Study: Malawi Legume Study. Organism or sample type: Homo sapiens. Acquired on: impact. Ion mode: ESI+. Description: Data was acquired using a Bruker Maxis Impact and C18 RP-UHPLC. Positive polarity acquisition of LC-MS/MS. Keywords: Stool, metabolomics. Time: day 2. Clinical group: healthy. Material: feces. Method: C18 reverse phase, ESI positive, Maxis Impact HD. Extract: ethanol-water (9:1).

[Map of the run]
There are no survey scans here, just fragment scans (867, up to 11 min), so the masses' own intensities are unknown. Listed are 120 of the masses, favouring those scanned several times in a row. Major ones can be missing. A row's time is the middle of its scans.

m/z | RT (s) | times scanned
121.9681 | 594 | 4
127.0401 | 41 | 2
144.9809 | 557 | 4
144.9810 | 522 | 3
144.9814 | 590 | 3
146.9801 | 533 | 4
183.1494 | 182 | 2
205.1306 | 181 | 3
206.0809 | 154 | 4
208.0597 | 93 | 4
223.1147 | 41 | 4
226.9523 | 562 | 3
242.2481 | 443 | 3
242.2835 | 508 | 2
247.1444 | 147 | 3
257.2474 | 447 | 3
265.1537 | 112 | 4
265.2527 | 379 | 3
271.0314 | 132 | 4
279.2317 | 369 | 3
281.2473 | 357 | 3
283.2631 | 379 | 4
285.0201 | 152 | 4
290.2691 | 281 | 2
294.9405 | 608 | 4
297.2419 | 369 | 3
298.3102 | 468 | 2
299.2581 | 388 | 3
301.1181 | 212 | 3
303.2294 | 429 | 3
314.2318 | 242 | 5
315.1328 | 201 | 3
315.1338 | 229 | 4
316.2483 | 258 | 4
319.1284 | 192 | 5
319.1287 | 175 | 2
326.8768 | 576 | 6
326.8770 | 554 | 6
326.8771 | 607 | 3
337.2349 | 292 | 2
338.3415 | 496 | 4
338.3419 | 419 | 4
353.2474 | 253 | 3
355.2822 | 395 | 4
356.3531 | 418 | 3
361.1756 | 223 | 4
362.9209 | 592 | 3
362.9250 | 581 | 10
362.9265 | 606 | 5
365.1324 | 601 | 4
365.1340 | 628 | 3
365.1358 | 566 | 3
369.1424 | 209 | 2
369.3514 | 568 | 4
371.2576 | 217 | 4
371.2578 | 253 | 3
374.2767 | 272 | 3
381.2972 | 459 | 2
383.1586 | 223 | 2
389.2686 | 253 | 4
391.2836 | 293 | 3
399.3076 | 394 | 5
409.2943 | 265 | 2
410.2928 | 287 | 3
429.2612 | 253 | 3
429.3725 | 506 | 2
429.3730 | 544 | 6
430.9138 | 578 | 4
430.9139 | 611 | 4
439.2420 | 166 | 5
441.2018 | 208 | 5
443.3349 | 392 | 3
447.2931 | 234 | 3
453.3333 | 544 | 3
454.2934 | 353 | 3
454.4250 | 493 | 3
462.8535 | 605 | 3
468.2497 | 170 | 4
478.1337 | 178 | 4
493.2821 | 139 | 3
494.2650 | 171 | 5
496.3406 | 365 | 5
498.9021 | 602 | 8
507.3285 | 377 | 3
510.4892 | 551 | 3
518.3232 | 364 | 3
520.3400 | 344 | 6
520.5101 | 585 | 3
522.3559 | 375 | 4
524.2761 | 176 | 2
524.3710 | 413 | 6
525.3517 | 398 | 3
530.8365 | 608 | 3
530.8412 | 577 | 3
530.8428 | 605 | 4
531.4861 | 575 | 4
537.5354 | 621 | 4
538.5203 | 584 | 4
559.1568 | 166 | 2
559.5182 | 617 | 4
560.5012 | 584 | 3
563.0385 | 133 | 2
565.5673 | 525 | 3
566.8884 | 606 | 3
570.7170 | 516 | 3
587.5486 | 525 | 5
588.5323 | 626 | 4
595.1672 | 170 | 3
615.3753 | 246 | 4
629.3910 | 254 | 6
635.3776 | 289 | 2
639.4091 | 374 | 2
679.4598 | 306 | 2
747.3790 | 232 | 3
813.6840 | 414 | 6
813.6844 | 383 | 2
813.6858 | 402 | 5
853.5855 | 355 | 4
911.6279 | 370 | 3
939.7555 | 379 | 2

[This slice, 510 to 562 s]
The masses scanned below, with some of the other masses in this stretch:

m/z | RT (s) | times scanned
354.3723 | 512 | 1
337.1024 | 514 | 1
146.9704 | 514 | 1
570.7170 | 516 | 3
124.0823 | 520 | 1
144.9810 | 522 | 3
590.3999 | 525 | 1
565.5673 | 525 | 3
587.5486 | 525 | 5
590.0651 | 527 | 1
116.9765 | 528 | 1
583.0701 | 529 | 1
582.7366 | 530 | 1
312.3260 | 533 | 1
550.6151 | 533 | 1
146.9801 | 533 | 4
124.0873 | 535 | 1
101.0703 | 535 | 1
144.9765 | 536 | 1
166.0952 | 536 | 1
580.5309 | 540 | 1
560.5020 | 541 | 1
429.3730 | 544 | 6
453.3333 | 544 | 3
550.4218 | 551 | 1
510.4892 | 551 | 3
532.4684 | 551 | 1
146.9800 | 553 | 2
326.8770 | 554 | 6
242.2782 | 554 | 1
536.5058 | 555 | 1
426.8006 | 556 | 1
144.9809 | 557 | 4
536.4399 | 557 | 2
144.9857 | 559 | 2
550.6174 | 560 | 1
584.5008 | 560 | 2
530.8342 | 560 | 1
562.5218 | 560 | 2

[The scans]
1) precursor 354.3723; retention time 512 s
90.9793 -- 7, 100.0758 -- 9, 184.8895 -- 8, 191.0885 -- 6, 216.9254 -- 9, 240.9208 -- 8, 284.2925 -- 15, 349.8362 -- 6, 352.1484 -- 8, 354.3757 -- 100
Best ion formula, uncertain: C23H48NO+. This scan alone may not settle the call.

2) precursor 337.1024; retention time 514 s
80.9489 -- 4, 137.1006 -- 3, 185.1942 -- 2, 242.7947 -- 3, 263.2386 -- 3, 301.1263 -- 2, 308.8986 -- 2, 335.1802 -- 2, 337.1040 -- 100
Best ion formula, uncertain: C18H18NaO5+. This scan alone may not settle the call.

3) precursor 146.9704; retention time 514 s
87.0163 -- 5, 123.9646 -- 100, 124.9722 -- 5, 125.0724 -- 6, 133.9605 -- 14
Likely inorganic or metal-containing ion. (p = 0.80)

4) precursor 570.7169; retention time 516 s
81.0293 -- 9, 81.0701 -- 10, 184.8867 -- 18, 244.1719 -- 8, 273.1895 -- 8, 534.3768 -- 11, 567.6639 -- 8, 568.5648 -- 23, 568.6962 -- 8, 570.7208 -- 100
Small ions: 81.0701 C6H9+. No confident formula. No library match.

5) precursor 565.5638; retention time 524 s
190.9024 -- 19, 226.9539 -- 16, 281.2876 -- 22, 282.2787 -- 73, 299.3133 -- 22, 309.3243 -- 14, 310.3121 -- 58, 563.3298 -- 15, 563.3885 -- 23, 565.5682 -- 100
The ion is C36H73N2O2+. This scan alone may not settle the call.

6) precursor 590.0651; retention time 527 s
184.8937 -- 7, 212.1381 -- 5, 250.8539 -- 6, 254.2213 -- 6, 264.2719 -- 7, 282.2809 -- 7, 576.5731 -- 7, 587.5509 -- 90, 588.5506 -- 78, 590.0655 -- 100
Likely inorganic or metal-containing ion. (p = 0.80)

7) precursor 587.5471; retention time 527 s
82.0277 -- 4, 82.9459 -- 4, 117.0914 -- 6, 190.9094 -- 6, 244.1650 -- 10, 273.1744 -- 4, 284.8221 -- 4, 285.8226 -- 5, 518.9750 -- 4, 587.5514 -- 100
Best ion formula, uncertain: C36H72N2NaO2+. Another ion of the same compound would help confirm this.

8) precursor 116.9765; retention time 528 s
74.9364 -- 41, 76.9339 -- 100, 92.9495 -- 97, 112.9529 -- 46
Likely inorganic or metal-containing ion. This scan alone may not settle the call. (p = 0.53)

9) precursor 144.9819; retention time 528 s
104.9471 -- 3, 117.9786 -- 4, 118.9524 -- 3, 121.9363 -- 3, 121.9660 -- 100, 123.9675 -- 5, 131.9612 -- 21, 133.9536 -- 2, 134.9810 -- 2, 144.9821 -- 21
Likely inorganic or metal-containing ion. (p = 0.80)

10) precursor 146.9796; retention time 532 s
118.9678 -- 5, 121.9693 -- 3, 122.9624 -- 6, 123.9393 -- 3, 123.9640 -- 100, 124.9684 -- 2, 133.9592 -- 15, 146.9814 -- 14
Likely inorganic or metal-containing ion. (p = 0.80)

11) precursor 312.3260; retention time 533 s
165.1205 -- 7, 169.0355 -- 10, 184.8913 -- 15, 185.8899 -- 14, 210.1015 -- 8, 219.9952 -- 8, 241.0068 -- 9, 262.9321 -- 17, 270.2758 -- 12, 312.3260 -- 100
Best ion formula, uncertain: C20H42NO+. This scan alone may not settle the call.

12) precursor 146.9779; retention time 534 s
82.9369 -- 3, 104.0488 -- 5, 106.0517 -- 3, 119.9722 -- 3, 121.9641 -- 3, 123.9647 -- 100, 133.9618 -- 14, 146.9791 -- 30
Likely inorganic or metal-containing ion. This scan alone may not settle the call. (p = 0.60)

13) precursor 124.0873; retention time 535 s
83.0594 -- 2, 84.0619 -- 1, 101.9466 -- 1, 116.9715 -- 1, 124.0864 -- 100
Best ion formula, uncertain: C6H10N3+.

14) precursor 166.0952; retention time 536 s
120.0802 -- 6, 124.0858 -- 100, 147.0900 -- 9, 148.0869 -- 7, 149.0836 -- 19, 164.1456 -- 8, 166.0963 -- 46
C8H12N3O+; most likely C8H11N3O as [M+H]+. No structure assigned. (p = 0.85).
Assigned peaks:
- m/z 166.0963 C8H12N3O+ precursor
- m/z 148.0869 C8H10N3+ loss of H2O
- m/z 124.0858 C6H10N3+ loss of C2H2O
Candidates for C8H11N3O [M+H]+, with the chance of each:
- CC(=O)Nc1ccc(C)c(N)n1 (in silico), p=8%
- CC(=O)Nc1cc(C)cc(N)n1 (in silico), p=4%
- CC(=O)Nc1nc(N)ccc1C (in silico), p=3%
- none of these, p=85%

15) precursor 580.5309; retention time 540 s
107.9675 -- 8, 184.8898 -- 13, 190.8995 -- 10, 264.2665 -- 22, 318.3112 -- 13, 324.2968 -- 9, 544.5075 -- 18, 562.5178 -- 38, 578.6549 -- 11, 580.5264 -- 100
Best ion formula, uncertain: C36H70NO4+.

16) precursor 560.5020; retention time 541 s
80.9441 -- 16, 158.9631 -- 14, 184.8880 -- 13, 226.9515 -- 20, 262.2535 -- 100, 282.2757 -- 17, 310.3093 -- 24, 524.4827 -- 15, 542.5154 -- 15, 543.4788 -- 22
Best ion formula, uncertain: C36H66NO3+. (p = 0.55).
Assigned peaks:
- m/z 543.4788 C36H63O3+ loss of NH3
- m/z 524.4827 C36H62NO+ loss of 2 H2O
- m/z 310.3093 C20H40NO+
- m/z 262.2535 C18H32N+

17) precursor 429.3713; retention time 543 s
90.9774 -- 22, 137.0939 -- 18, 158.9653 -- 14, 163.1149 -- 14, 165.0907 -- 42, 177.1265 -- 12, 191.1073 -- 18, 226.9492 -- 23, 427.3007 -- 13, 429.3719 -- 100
Best ion formula, uncertain: C29H49O2+.

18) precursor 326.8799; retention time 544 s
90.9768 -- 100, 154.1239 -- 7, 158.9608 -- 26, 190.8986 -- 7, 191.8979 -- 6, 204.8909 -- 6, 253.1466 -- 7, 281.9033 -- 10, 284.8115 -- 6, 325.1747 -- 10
Likely inorganic or metal-containing ion. This scan alone may not settle the call. (p = 0.65)

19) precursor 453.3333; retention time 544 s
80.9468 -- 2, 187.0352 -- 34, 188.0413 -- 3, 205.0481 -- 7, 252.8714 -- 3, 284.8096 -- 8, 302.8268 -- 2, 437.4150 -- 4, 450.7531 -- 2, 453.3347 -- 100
Best ion formula, uncertain: C30H45O3+. This scan alone may not settle the call.

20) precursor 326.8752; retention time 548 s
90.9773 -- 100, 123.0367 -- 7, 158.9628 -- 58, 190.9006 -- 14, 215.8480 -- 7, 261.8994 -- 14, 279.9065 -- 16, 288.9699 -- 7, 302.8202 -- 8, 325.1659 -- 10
Likely inorganic or metal-containing ion. (p = 0.80)

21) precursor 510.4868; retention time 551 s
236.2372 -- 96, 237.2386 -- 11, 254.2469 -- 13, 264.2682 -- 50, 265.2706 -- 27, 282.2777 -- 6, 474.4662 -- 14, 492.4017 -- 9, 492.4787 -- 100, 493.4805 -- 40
Cer 32:1;O2, C32H63NO3, [M+H]+; ceramide by its class-specific fragments.
Assigned peaks:
- m/z 492.4787 C32H62NO2+ loss of H2O
- m/z 474.4662 C32H60NO+ loss of 2 H2O
- m/z 282.2777 C18H36NO+
- m/z 264.2682 C18H34N+
- m/z 254.2469 C16H32NO+
- m/z 236.2372 C16H30N+

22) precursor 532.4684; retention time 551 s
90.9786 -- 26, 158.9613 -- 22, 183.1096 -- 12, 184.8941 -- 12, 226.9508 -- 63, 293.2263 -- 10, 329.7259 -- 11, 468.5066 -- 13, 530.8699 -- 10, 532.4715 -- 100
Elutes with scan 21, and together they fit one molecule, C32H63NO3, as [M+H]+ there and [M+Na]+ here. So this ion is probably C32H63NNaO3+.

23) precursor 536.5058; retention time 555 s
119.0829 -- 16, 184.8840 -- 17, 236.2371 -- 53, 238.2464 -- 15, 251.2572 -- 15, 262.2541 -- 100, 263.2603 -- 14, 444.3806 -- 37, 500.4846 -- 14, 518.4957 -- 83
C34H66NO3+; most likely C34H65NO3 as [M+H]+. No structure assigned. (p = 0.81). Likely class: Sphingolipids.
Assigned peaks:
- m/z 518.4957 C34H64NO2+ loss of H2O
- m/z 500.4846 C34H62NO+ loss of 2 H2O
- m/z 262.2541 C18H32N+
- m/z 236.2371 C16H30N+

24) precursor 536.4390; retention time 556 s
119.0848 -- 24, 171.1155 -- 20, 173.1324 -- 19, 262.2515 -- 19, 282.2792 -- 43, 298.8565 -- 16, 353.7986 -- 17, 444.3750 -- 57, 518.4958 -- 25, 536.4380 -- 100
Best ion formula, uncertain: C31H58N3O4+. The call may need more than this one scan.

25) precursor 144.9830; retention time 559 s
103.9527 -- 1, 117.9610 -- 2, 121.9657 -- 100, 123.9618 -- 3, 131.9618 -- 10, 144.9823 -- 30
Best ion formula, uncertain: C5H2N2NaS+. The call may need more than this one scan. Much of the strong signal is not assigned to this ion.

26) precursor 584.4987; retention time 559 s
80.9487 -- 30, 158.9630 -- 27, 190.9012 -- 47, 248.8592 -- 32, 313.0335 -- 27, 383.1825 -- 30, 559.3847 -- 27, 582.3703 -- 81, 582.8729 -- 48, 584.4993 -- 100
The ion is C36H67NNaO3+. Another ion of the same compound would help confirm this. Much of the strong signal is not assigned to this ion.

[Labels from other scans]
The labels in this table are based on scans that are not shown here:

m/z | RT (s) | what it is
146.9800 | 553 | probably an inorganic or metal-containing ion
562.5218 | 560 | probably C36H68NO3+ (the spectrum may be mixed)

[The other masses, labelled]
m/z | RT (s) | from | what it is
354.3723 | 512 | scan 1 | tentatively C23H48NO+
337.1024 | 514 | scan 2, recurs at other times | tentatively C18H18NaO5+ (perhaps background, or a peak's tail)
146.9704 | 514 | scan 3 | probably an inorganic or metal-containing ion
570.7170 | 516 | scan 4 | no label
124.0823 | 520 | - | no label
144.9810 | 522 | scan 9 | probably an inorganic or metal-containing ion
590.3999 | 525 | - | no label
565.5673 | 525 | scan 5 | probably C36H73N2O2+
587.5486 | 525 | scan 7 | tentatively C36H72N2NaO2+
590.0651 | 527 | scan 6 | probably an inorganic or metal-containing ion
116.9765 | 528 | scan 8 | probably an inorganic or metal-containing ion
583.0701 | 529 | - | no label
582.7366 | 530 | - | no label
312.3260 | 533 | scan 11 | tentatively C20H42NO+
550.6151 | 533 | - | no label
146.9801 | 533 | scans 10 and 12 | probably an inorganic or metal-containing ion
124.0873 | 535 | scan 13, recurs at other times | tentatively C6H10N3+ (perhaps background, or a peak's tail)
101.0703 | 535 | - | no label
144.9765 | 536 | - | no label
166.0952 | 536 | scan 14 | probably C8H11N3O [M+H]+
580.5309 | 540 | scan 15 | tentatively C36H70NO4+
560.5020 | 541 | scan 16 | tentatively C36H66NO3+
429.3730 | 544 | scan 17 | tentatively C29H49O2+
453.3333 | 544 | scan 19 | tentatively C30H45O3+
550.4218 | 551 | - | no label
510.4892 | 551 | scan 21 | Cer 32:1;O2, C32H63NO3 [M+H]+
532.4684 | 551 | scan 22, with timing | probably [M+Na]+ of the molecule that gives 510.4892 (Cer 32:1;O2)
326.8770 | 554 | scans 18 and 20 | probably an inorganic or metal-containing ion
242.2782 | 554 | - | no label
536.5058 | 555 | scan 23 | probably C34H65NO3 [M+H]+
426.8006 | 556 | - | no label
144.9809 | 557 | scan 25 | tentatively C5H2N2NaS+ (the spectrum may be mixed)
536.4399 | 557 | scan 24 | tentatively C31H58N3O4+
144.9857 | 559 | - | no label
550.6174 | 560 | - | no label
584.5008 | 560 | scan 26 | probably C36H67NNaO3+ (the spectrum may be mixed)
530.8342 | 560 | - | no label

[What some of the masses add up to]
- At 551 s, 2 masses probably come from one molecule, Cer 32:1;O2 (C32H63NO3): 510.4892 [M+H]+ and 532.4684 [M+Na]+.